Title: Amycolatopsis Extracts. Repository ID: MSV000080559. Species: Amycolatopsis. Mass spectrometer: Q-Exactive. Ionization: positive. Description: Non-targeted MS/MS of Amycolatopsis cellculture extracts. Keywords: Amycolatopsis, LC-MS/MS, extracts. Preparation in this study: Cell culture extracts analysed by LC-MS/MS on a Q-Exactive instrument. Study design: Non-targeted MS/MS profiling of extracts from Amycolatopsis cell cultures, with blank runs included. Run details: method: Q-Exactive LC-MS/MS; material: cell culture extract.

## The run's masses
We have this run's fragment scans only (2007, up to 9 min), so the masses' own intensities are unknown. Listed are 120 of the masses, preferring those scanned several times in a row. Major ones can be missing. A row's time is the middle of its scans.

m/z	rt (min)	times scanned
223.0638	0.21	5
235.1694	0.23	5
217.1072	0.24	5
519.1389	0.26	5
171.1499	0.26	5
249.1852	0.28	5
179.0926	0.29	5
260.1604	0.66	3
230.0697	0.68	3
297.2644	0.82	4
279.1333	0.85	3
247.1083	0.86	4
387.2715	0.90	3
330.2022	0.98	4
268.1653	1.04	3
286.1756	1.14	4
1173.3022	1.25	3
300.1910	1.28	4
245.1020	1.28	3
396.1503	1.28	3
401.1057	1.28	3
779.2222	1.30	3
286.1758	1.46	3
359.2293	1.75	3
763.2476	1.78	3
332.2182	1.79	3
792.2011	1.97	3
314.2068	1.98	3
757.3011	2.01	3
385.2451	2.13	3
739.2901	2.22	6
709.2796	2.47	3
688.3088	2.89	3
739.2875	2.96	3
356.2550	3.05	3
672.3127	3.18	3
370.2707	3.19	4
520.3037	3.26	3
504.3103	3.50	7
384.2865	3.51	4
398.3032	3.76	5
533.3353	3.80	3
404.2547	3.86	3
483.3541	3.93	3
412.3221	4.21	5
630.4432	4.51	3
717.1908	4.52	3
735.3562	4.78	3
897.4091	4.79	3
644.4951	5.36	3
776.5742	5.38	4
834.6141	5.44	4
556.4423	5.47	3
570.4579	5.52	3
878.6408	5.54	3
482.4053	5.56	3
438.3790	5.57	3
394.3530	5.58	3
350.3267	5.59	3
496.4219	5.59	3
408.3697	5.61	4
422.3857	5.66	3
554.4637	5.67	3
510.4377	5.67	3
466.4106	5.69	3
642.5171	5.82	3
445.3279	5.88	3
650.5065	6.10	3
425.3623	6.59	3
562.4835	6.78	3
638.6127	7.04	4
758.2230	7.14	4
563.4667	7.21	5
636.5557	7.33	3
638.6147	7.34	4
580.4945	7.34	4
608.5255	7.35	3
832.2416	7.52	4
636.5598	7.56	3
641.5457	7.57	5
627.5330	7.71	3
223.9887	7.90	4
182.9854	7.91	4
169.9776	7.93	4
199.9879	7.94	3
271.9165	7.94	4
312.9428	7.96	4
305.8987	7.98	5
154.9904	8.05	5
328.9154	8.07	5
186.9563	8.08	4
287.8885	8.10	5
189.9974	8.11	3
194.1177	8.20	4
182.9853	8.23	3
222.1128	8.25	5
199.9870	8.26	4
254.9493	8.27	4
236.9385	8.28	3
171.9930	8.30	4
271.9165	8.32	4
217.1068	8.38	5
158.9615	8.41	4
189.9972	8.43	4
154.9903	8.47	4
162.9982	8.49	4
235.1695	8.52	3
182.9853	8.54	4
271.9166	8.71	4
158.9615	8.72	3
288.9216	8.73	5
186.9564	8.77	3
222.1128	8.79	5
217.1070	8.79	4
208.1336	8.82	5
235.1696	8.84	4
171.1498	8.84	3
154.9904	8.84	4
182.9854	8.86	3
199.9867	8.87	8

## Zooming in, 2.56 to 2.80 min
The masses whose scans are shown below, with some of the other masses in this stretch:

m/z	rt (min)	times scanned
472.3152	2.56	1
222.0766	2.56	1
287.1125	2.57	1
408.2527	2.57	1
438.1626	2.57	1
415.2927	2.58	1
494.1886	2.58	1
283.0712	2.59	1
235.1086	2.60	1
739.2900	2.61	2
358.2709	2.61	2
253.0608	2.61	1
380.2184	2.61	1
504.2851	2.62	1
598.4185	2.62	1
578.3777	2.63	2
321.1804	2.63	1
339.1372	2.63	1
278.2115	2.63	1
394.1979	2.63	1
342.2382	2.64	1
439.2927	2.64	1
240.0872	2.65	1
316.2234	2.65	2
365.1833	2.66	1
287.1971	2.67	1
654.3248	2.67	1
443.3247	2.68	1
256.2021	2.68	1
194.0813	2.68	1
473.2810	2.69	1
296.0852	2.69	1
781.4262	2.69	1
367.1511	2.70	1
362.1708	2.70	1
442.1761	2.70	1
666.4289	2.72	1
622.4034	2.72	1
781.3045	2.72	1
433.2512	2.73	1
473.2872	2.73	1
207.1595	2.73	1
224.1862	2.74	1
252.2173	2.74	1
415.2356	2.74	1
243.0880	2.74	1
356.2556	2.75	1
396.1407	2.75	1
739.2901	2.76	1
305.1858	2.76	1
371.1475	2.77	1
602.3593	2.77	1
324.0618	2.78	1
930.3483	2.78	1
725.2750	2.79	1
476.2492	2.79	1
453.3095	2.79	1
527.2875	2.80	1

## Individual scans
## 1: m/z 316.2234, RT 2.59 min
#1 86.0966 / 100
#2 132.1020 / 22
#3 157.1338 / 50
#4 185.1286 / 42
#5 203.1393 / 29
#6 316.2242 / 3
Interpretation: Likely formula C15H29N3O4 ([M+H]+, ion C15H30N3O4+).
Candidates for C15H29N3O4 [M+H]+, with the chance of each: Leu-Ala-Leu, CC(C)CC(N)C(=O)NC(C)C(=O)NC(CC(C)C)C(=O)O 0.13; something else 0.87
Assigned peaks: 316.2242: precursor; 203.1393: C9H19N2O3+; 185.1286: C9H17N2O2+; 157.1338: C8H17N2O+; 132.1020: C6H14NO2+; 86.0966: C5H12N+

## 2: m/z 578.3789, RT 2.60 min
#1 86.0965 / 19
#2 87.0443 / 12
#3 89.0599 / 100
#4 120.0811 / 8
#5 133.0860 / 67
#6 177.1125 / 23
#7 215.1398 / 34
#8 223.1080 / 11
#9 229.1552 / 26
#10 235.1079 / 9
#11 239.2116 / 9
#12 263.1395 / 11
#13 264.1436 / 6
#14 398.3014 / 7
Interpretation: Likely formula C25H52O13 ([M+NH4]+, ion C25H56NO13+).
Candidates for C25H52O13 [M+NH4]+, with the chance of each: COCCOCCOCCOCCOCCOCCOCCOCCOCCOCCOCCOCCO 0.24; OCCOCCOCCOCCOCCOCCCOCCOCCOCCOCCOCCOCCO (in silico) 0.06; something else 0.70
Assigned peaks: 264.1436: C11H22NO6+; 177.1125: C8H17O4+; 133.0860: C6H13O3+; 89.0599: C4H9O2+; 87.0443: C4H7O2+

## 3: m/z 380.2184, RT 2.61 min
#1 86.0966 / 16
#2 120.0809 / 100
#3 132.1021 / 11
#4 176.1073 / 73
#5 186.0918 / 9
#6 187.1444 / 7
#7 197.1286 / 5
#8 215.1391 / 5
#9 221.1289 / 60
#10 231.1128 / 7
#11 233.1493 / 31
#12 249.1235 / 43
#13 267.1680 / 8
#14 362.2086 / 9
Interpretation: [M+H]+ of C19H29N3O5; a weak lead is Phe-Leu-Thr, CC(C)CC(NC(=O)C(N)Cc1ccccc1)C(=O)NC(C(=O)O)C(C)O or something close to it.
Assigned peaks: 362.2086: C19H28N3O4+ (loss of H2O); 249.1235: C13H17N2O3+; 233.1493: C10H21N2O4+; 231.1128: C13H15N2O2+; 221.1289: C12H17N2O2+; 215.1391: C10H19N2O3+; 197.1286: C10H17N2O2+; 187.1444: C9H19N2O2+; 186.0918: C12H12NO+; 176.1073: C11H14NO+; 132.1021: C6H14NO2+; 120.0809: C8H10N+; 86.0966: C5H12N+

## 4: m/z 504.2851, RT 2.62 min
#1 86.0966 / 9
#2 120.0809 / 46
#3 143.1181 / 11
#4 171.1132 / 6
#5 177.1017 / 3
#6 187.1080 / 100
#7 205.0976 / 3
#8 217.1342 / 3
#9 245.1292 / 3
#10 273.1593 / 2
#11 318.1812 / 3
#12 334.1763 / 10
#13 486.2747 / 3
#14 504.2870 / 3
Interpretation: Tentative composition C25H38N5O6+.
Assigned peaks: 504.2870: precursor; 334.1763: C17H24N3O4+; 187.1080: C8H15N2O3+; 171.1132: C8H15N2O2+; 143.1181: C7H15N2O+; 120.0809: C8H10N+; 86.0966: C5H12N+

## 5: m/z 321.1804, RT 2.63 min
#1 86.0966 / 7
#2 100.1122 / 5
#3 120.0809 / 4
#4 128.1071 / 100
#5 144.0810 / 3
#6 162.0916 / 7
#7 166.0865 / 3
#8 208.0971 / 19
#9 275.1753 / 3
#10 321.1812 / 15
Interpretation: Likely formula C17H24N2O4 ([M+H]+, ion C17H25N2O4+).
Candidates for C17H24N2O4 [M+H]+, with the chance of each: CC(=O)NC(CC(C)C)C(=O)NC(Cc1ccccc1)C(=O)O 0.14; something else 0.86
Assigned peaks: 321.1812: precursor; 208.0971: C11H14NO3+; 162.0916: C10H12NO+; 128.1071: C7H14NO+; 120.0809: C8H10N+; 100.1122: C6H14N+; 86.0966: C5H12N+

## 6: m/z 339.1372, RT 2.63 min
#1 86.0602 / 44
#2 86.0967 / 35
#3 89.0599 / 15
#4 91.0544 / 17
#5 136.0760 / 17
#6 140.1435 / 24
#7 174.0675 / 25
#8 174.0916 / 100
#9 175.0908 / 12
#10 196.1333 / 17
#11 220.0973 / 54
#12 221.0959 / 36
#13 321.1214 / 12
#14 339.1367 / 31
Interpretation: Tentative composition C16H23N2O4S+.
Assigned peaks: 339.1367: precursor; 221.0959: C8H17N2O3S+; 220.0973: C12H14NO3+; 196.1333: C11H18NO2+; 175.0908: C7H15N2OS+; 174.0916: C11H12NO+; 174.0675: C11H10O2+•; 140.1435: C9H18N+; 136.0760: C8H10NO+; 91.0544: C7H7+; 86.0967: C5H12N+; 86.0602: C4H8NO+

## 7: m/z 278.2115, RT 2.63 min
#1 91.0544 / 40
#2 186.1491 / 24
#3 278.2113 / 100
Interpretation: Likely formula C17H28NO2 ([M]+, ion C17H28NO2+).
Candidates, with the chance of each: C[N+](C)(CCCCCCCC(=O)O)Cc1ccccc1 as [M]+ (in silico) 0.18; 10-(benzylamino)decanoic acid, O=C(O)CCCCCCCCCNCc1ccccc1 as [M+H]+ 0.04; something else 0.78
Assigned peaks: 278.2113: precursor; 186.1491: C10H20NO2+ (loss of C7H8); 91.0544: C7H7+

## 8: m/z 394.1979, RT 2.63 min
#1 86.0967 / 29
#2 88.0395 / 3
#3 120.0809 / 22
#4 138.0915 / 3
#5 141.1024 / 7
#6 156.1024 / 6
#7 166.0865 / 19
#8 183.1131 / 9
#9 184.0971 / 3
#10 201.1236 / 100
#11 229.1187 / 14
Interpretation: [M+H]+ of C19H27N3O6; a weak lead is Asp-Ile-Phe, CCC(C)C(NC(=O)C(N)CC(=O)O)C(=O)NC(Cc1ccccc1)C(=O)O or something close to it.
Assigned peaks: 229.1187: C10H17N2O4+; 201.1236: C9H17N2O3+; 183.1131: C9H15N2O2+; 166.0865: C9H12NO2+; 156.1024: C8H14NO2+; 141.1024: C7H13N2O+; 120.0809: C8H10N+; 86.0967: C5H12N+

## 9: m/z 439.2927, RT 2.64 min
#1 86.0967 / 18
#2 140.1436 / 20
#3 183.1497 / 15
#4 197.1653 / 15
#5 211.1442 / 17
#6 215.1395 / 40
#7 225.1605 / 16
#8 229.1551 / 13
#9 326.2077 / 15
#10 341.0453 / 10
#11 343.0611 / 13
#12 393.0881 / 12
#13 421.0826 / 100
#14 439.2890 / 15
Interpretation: Likely formula C22H38N4O5 ([M+H]+, ion C22H39N4O5+). This scan alone may not settle the call.
Assigned peaks: 439.2890: precursor; 326.2077: C16H28N3O4+; 229.1551: C11H21N2O3+; 225.1605: C12H21N2O2+; 215.1395: C10H19N2O3+; 211.1442: C11H19N2O2+; 197.1653: C11H21N2O+; 183.1497: C10H19N2O+; 140.1436: C9H18N+; 86.0967: C5H12N+

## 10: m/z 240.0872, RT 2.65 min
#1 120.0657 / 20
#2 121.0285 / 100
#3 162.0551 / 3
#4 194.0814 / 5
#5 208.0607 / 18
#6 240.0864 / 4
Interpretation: Likely formula C11H13NO5 ([M+H]+, ion C11H14NO5+).
Candidates for C11H13NO5 [M+H]+, with the chance of each: methyl (2S)-3-hydroxy-2-[(2-hydroxybenzoyl)amino]propanoate, COC(=O)C(CO)NC(=O)c1ccccc1O (in silico) 0.10; something else 0.90
Assigned peaks: 240.0864: precursor; 208.0607: C10H10NO4+ (loss of CH4O); 194.0814: C10H12NO3+ (loss of CH2O2); 121.0285: C7H5O2+; 120.0657: C4H10NO3+

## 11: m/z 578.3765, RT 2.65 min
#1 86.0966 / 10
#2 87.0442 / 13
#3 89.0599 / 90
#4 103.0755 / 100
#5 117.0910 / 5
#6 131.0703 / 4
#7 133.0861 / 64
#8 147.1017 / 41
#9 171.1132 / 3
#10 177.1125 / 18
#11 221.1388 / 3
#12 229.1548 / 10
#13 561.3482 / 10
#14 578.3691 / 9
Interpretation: Tentatively COCCOCCOCCOCCOCCOCCOCCOCCOCCOCCOCCOCCO (C25H52O13, [M+NH4]+). Likely class: Organooxygen compounds.
Candidates for C25H52O13 [M+NH4]+, with the chance of each: COCCOCCOCCOCCOCCOCCOCCOCCOCCOCCOCCOCCO 0.70; something else 0.30
Assigned peaks: 578.3691: precursor; 561.3482: C25H53O13+ (loss of NH3); 177.1125: C8H17O4+; 147.1017: C7H15O3+; 133.0861: C6H13O3+; 117.0910: C6H13O2+; 103.0755: C5H11O2+; 89.0599: C4H9O2+; 87.0442: C4H7O2+

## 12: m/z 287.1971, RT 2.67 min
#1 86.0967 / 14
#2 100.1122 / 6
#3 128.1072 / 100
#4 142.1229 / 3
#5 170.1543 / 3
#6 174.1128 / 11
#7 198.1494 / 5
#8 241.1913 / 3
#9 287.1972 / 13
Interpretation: Likely formula C14H26N2O4 ([M+H]+, ion C14H27N2O4+).
Assigned peaks: 287.1972: precursor; 198.1494: C11H20NO2+ (loss of C3H7NO2); 174.1128: C8H16NO3+; 128.1072: C7H14NO+; 100.1122: C6H14N+; 86.0967: C5H12N+

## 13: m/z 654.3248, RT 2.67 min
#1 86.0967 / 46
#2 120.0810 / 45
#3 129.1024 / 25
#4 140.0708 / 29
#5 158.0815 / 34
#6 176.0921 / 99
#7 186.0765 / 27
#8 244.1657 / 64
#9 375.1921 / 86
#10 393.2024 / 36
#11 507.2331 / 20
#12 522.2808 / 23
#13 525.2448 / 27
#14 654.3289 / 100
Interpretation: Neutral losses: C5H8O4 to 522.2808. Fragments with one fitting formula: 158.0815 C7H12NO3+, 120.0810 C8H10N+, 86.0967 C5H12N+. Possible markers: 120.0810 (phenylalanine immonium), 86.0967 (leucine or isoleucine immonium).

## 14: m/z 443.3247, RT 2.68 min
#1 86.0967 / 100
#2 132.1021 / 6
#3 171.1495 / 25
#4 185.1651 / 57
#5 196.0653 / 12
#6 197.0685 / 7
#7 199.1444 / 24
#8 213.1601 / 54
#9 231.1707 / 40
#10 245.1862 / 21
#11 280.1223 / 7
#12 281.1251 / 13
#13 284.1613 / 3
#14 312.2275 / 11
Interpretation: Likely formula C22H42N4O5 ([M+H]+, ion C22H43N4O5+).
Assigned peaks: 312.2275: C16H30N3O3+; 245.1862: C12H25N2O3+; 231.1707: C11H23N2O3+; 213.1601: C11H21N2O2+; 199.1444: C10H19N2O2+; 185.1651: C10H21N2O+; 171.1495: C9H19N2O+; 132.1021: C6H14NO2+; 86.0967: C5H12N+

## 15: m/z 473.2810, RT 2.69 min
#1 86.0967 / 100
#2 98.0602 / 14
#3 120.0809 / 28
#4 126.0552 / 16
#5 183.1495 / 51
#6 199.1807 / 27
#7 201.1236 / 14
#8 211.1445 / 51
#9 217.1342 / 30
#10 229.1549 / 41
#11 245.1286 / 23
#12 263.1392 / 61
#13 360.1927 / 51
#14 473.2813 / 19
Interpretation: Fragments with one fitting formula: 126.0552 C6H8NO2+, 120.0809 C8H10N+, 86.0967 C5H12N+. Possible markers: 120.0809 (phenylalanine immonium), 86.0967 (leucine or isoleucine immonium).

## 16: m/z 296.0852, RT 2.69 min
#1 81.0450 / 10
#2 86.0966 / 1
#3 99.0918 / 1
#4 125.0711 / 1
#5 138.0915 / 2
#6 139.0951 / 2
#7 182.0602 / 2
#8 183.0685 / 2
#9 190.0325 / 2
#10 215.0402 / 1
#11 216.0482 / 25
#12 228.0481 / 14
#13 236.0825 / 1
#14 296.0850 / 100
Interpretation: Likely formula C16H13N3OS ([M+H]+, ion C16H14N3OS+).
Candidates for C16H13N3OS [M+H]+, with the chance of each: Cn1c2ccccc2c2c(=O)c(Cc3cnc[nH]3)csc21 0.20; something else 0.80
Assigned peaks: 296.0850: precursor; 228.0481: C13H10NOS+ (loss of C3H4N2); 216.0482: C12H10NOS+ (loss of C4H4N2); 190.0325: C10H8NOS+; 182.0602: C12H8NO+; 125.0711: C6H9N2O+; 81.0450: C4H5N2+

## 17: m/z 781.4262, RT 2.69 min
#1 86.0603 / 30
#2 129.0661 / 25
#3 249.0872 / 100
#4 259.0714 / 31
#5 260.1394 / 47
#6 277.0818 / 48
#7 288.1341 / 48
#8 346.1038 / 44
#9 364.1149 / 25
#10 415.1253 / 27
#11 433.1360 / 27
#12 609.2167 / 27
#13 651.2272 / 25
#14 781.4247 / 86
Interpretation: Fragments with one fitting formula: 86.0603 C4H8NO+.

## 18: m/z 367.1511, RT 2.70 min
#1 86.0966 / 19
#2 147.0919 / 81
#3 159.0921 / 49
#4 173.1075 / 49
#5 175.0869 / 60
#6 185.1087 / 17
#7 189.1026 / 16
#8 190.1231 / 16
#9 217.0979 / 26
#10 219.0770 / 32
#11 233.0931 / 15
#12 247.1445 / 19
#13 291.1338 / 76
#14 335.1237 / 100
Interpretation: Neutral losses: CH4O to 335.1237. Tentative formulas, best first: C17H23N2O7+ 0.56. If right, neutral C17H22N2O7, [M+H]+. Assuming C17H23N2O7+: assigned ions: 335.1237 C16H19N2O6+, 291.1338 C15H19N2O4+, 247.1445 C14H19N2O2+, 233.0931 C12H13N2O3+, 219.0770 C11H11N2O3+, 217.0979 C12H13N2O2+, 190.1231 C12H16NO+, 189.1026 C11H13N2O+, 175.0869 C10H11N2O+, 173.1075 C11H13N2+, 159.0921 C10H11N2+, 147.0919 C9H11N2+, 86.0966 C5H12N+.

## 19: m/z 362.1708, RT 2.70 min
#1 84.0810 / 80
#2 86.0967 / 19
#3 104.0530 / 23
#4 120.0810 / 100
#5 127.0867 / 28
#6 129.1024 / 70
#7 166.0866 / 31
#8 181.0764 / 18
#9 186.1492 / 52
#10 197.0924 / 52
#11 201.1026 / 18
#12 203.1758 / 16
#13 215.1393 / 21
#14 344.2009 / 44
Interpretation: Tentative composition C18H24N3O5+.
Assigned peaks: 215.1393: C10H19N2O3+; 201.1026: C12H13N2O+; 197.0924: C9H13N2O3+; 186.1492: C10H20NO2+; 181.0764: C12H9N2+; 166.0866: C9H12NO2+; 129.1024: C6H13N2O+; 127.0867: C6H11N2O+; 120.0810: C8H10N+; 86.0967: C5H12N+; 84.0810: C5H10N+

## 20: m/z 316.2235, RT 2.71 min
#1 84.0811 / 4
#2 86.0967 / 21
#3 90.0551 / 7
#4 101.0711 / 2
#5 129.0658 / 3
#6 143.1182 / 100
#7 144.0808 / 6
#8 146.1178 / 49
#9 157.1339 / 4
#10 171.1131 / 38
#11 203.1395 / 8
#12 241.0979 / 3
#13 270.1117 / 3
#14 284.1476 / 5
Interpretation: Likely formula C15H29N3O4 ([M+H]+, ion C15H30N3O4+). This scan alone may not settle the call.
Candidates for C15H29N3O4 [M+H]+, with the chance of each: Leu-Ala-Leu, CC(C)CC(N)C(=O)NC(C)C(=O)NC(CC(C)C)C(=O)O 0.11; something else 0.89
Assigned peaks: 203.1395: C9H19N2O3+; 171.1131: C8H15N2O2+; 146.1178: C7H16NO2+; 144.0808: C10H10N+; 143.1182: C7H15N2O+; 90.0551: C3H8NO2+; 86.0967: C5H12N+

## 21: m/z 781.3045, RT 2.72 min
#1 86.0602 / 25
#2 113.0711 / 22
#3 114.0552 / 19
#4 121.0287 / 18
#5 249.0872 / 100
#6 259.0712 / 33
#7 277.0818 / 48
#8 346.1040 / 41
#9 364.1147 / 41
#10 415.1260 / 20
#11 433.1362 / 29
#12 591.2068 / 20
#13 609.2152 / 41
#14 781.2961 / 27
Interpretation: Likely formula C32H44N8O15 ([M+H]+, ion C32H45N8O15+). Likely class: Carboxylic acids and derivatives.
Assigned peaks: 781.2961: precursor; 277.0818: C13H13N2O5+; 259.0712: C13H11N2O4+; 121.0287: C7H5O2+; 114.0552: C5H8NO2+; 113.0711: C5H9N2O+; 86.0602: C4H8NO+

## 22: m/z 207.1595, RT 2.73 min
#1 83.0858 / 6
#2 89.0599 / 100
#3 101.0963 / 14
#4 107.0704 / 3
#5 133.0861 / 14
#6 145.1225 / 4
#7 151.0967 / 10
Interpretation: Ion formula C10H23O4+; adduct and structure open.
Assigned peaks: 151.0967: C6H15O4+ (loss of C4H8); 133.0861: C6H13O3+ (loss of C4H10O); 101.0963: C6H13O+; 89.0599: C4H9O2+; 83.0858: C6H11+

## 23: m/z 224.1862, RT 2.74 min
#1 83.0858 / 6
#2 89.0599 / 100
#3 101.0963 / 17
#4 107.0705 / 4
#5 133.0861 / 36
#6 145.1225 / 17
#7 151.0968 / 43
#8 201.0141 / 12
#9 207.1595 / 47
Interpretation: C10H22O4, seen as [M+NH4]+; assigned to Triethylene glycol monobutyl ether, CCCCOCCOCCOCCO.
Candidates for C10H22O4 [M+NH4]+, with the chance of each: Triethylene glycol monobutyl ether, CCCCOCCOCCOCCO 0.96; something else 0.04
Assigned peaks: 207.1595: C10H23O4+ (loss of NH3); 151.0968: C6H15O4+ (*OCCOCCOCCO); 145.1225: C8H17O2+ (*CCOCCOCCCC); 107.0705: C4H11O3+ (*OCCOCCO); 101.0963: C6H13O+ (*CCOCCCC); 89.0599: C4H9O2+ (*CCOCCO); 83.0858: C6H11+

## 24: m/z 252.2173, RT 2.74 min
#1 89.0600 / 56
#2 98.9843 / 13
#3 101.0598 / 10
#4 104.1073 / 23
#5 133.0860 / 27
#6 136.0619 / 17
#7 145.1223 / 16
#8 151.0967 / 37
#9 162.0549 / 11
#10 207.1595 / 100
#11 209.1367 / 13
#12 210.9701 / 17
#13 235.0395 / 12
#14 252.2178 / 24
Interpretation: Neutral losses: C2H7N to 207.1595. Fragments with one fitting formula: 104.1073 C5H14NO+. Possible markers: 104.1073 (choline).

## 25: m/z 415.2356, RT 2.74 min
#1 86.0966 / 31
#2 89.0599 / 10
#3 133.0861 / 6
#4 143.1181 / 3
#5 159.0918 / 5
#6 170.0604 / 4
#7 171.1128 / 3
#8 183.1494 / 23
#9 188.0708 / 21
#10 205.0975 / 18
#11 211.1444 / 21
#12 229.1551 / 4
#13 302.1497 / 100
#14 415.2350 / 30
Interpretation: [M+H]+ of C22H30N4O4; a weak lead is CC(C)CC(N)C(=O)N1CCCC1C(=O)NC(Cc1c[nH]c2ccccc12)C(=O)O or something close to it.
Candidates for C22H30N4O4 [M+H]+, with the chance of each: CC(C)CC(N)C(=O)N1CCCC1C(=O)NC(Cc1c[nH]c2ccccc12)C(=O)O 0.17; something else 0.83
Assigned peaks: 415.2350: precursor; 302.1497: C16H20N3O3+; 229.1551: C11H21N2O3+; 211.1444: C11H19N2O2+; 205.0975: C11H13N2O2+; 188.0708: C11H10NO2+; 183.1494: C10H19N2O+; 170.0604: C11H8NO+; 159.0918: C10H11N2+; 86.0966: C5H12N+

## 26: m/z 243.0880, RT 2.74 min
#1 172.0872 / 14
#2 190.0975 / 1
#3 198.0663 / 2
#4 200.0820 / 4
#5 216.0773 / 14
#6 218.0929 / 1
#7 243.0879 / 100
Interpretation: Putatively lumichrome (C12H10N4O2, [M+H]+): Cc1cc2nc3[nH]c(=O)[nH]c(=O)c3nc2cc1C.
Assigned peaks: 243.0879: precursor; 216.0773: C11H10N3O2+ (loss of HCN); 200.0820: C11H10N3O+ (loss of HNCO); 198.0663: C11H8N3O+ (loss of CH3NO); 172.0872: C10H10N3+ (loss of C2HNO2)

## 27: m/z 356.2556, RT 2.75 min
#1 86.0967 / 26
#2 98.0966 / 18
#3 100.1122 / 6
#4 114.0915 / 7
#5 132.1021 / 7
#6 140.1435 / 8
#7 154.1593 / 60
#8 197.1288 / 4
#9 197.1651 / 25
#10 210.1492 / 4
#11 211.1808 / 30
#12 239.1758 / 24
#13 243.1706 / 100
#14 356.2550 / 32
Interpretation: Likely formula C18H33N3O4 ([M+H]+, ion C18H34N3O4+).
Assigned peaks: 356.2550: precursor; 243.1706: C12H23N2O3+; 239.1758: C13H23N2O2+; 211.1808: C12H23N2O+; 210.1492: C12H20NO2+; 197.1651: C11H21N2O+; 197.1288: C10H17N2O2+; 154.1593: C10H20N+; 140.1435: C9H18N+; 132.1021: C6H14NO2+; 114.0915: C6H12NO+; 100.1122: C6H14N+; 98.0966: C6H12N+; 86.0967: C5H12N+

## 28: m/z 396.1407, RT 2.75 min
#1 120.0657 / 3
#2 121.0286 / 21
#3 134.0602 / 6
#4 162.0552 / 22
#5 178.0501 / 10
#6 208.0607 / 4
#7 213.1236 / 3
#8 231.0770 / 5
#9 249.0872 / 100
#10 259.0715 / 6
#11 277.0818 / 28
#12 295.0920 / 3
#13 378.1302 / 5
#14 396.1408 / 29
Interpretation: Likely formula C17H21N3O8 ([M+H]+, ion C17H22N3O8+).
Assigned peaks: 396.1408: precursor; 378.1302: C17H20N3O7+ (loss of H2O); 277.0818: C13H13N2O5+; 259.0715: C13H11N2O4+; 249.0872: C12H13N2O4+; 231.0770: C12H11N2O3+; 208.0607: C10H10NO4+; 178.0501: C9H8NO3+; 162.0552: C9H8NO2+; 134.0602: C8H8NO+; 121.0286: C7H5O2+

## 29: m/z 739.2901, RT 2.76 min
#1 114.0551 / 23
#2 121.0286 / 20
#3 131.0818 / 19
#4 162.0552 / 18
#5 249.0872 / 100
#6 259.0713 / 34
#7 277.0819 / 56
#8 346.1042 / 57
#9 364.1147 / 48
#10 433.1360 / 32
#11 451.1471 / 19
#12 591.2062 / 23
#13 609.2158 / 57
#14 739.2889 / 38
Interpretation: [M+H]+ of C30H42N8O14; a weak lead is Amychelin, O=CN(O)CCCC(NC(=O)C(CO)NC(=O)C(CO)NC(=O)C(CO)NC(=O)C1COC(c2ccccc2O)=N1)C(=O)NC1CCCN(O)C1=O or something close to it.
Candidates for C30H42N8O14 [M+H]+, with the chance of each: Amychelin, O=CN(O)CCCC(NC(=O)C(CO)NC(=O)C(CO)NC(=O)C(CO)NC(=O)C1COC(c2ccccc2O)=N1)C(=O)NC1CCCN(O)C1=O 0.42; something else 0.58
Assigned peaks: 739.2889: precursor; 259.0713: C13H11N2O4+; 162.0552: C9H8NO2+; 131.0818: C5H11N2O2+; 121.0286: C7H5O2+; 114.0551: C5H8NO2+

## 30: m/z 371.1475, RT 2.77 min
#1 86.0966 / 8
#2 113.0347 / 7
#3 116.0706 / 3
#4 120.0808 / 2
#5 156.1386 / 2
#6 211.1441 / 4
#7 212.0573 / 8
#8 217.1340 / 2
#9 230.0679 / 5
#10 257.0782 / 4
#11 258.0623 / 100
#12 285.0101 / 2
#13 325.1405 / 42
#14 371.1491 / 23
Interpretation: Fragments with one fitting formula: 113.0347 C4H5N2O2+, 86.0966 C5H12N+. Tentative formulas, best first: C17H19N6O4+ 0.19.

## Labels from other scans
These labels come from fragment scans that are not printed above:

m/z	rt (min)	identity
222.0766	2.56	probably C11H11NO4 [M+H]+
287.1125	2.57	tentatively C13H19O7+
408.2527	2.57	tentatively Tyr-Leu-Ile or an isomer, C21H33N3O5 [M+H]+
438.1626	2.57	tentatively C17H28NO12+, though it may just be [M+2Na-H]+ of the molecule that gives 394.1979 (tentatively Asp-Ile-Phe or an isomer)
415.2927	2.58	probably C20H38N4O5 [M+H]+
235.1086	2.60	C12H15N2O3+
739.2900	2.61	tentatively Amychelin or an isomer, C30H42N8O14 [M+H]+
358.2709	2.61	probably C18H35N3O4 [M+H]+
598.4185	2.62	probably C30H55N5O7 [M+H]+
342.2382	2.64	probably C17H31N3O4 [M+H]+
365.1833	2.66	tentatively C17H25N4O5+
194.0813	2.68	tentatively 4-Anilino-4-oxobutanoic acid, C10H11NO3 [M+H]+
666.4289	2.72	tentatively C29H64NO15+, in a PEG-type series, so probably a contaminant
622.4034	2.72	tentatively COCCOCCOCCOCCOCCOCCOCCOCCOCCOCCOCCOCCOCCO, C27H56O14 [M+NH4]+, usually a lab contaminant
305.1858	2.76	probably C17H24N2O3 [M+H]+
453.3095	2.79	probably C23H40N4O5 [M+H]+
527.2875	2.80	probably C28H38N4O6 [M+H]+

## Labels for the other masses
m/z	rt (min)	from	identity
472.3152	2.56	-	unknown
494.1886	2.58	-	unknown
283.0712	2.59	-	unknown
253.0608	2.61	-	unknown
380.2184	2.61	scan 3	tentatively Phe-Leu-Thr or an isomer, C19H29N3O5 [M+H]+
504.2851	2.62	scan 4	tentatively C25H38N5O6+
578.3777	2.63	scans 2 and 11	tentatively COCCOCCOCCOCCOCCOCCOCCOCCOCCOCCOCCOCCO, C25H52O13 [M+NH4]+, usually a lab contaminant
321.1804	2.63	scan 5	probably C17H24N2O4 [M+H]+
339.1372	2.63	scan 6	tentatively C16H23N2O4S+
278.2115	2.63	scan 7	probably C17H28NO2 [M]+
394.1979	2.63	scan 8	tentatively Asp-Ile-Phe or an isomer, C19H27N3O6 [M+H]+
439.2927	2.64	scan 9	probably C22H38N4O5 [M+H]+
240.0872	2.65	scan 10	probably C11H13NO5 [M+H]+
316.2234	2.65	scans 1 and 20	probably C15H29N3O4 [M+H]+
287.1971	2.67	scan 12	probably C14H26N2O4 [M+H]+
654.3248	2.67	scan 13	unknown
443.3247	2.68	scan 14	probably C22H42N4O5 [M+H]+
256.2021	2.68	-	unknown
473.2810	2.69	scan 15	unknown
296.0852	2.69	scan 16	probably C16H13N3OS [M+H]+
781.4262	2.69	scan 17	unknown
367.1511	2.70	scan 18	unknown
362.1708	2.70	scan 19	tentatively C18H24N3O5+
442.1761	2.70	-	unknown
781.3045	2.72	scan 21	probably C32H44N8O15 [M+H]+
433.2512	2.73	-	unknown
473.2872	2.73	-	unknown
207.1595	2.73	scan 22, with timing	probably [M+H]+ of the molecule that gives 224.1862 (Triethylene glycol monobutyl ether), usually a lab contaminant
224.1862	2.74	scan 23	Triethylene glycol monobutyl ether, C10H22O4 [M+NH4]+, usually a lab contaminant
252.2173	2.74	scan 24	unknown
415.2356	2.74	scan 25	tentatively CC(C)CC(N)C(=O)N1CCCC1C(=O)NC(Cc1c[nH]c2ccccc12)C(=O)O or an isomer, C22H30N4O4 [M+H]+
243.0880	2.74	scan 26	putatively lumichrome, C12H10N4O2 [M+H]+
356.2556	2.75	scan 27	probably C18H33N3O4 [M+H]+
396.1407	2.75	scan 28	probably C17H21N3O8 [M+H]+
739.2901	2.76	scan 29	tentatively Amychelin or an isomer, C30H42N8O14 [M+H]+
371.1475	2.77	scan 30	unknown
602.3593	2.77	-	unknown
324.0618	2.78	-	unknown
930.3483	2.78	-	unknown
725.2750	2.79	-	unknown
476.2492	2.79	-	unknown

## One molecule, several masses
- At 2.74 min, 2 masses probably come from one molecule, Triethylene glycol monobutyl ether (C10H22O4), usually a lab contaminant: 224.1862 [M+NH4]+ and 207.1595 [M+H]+.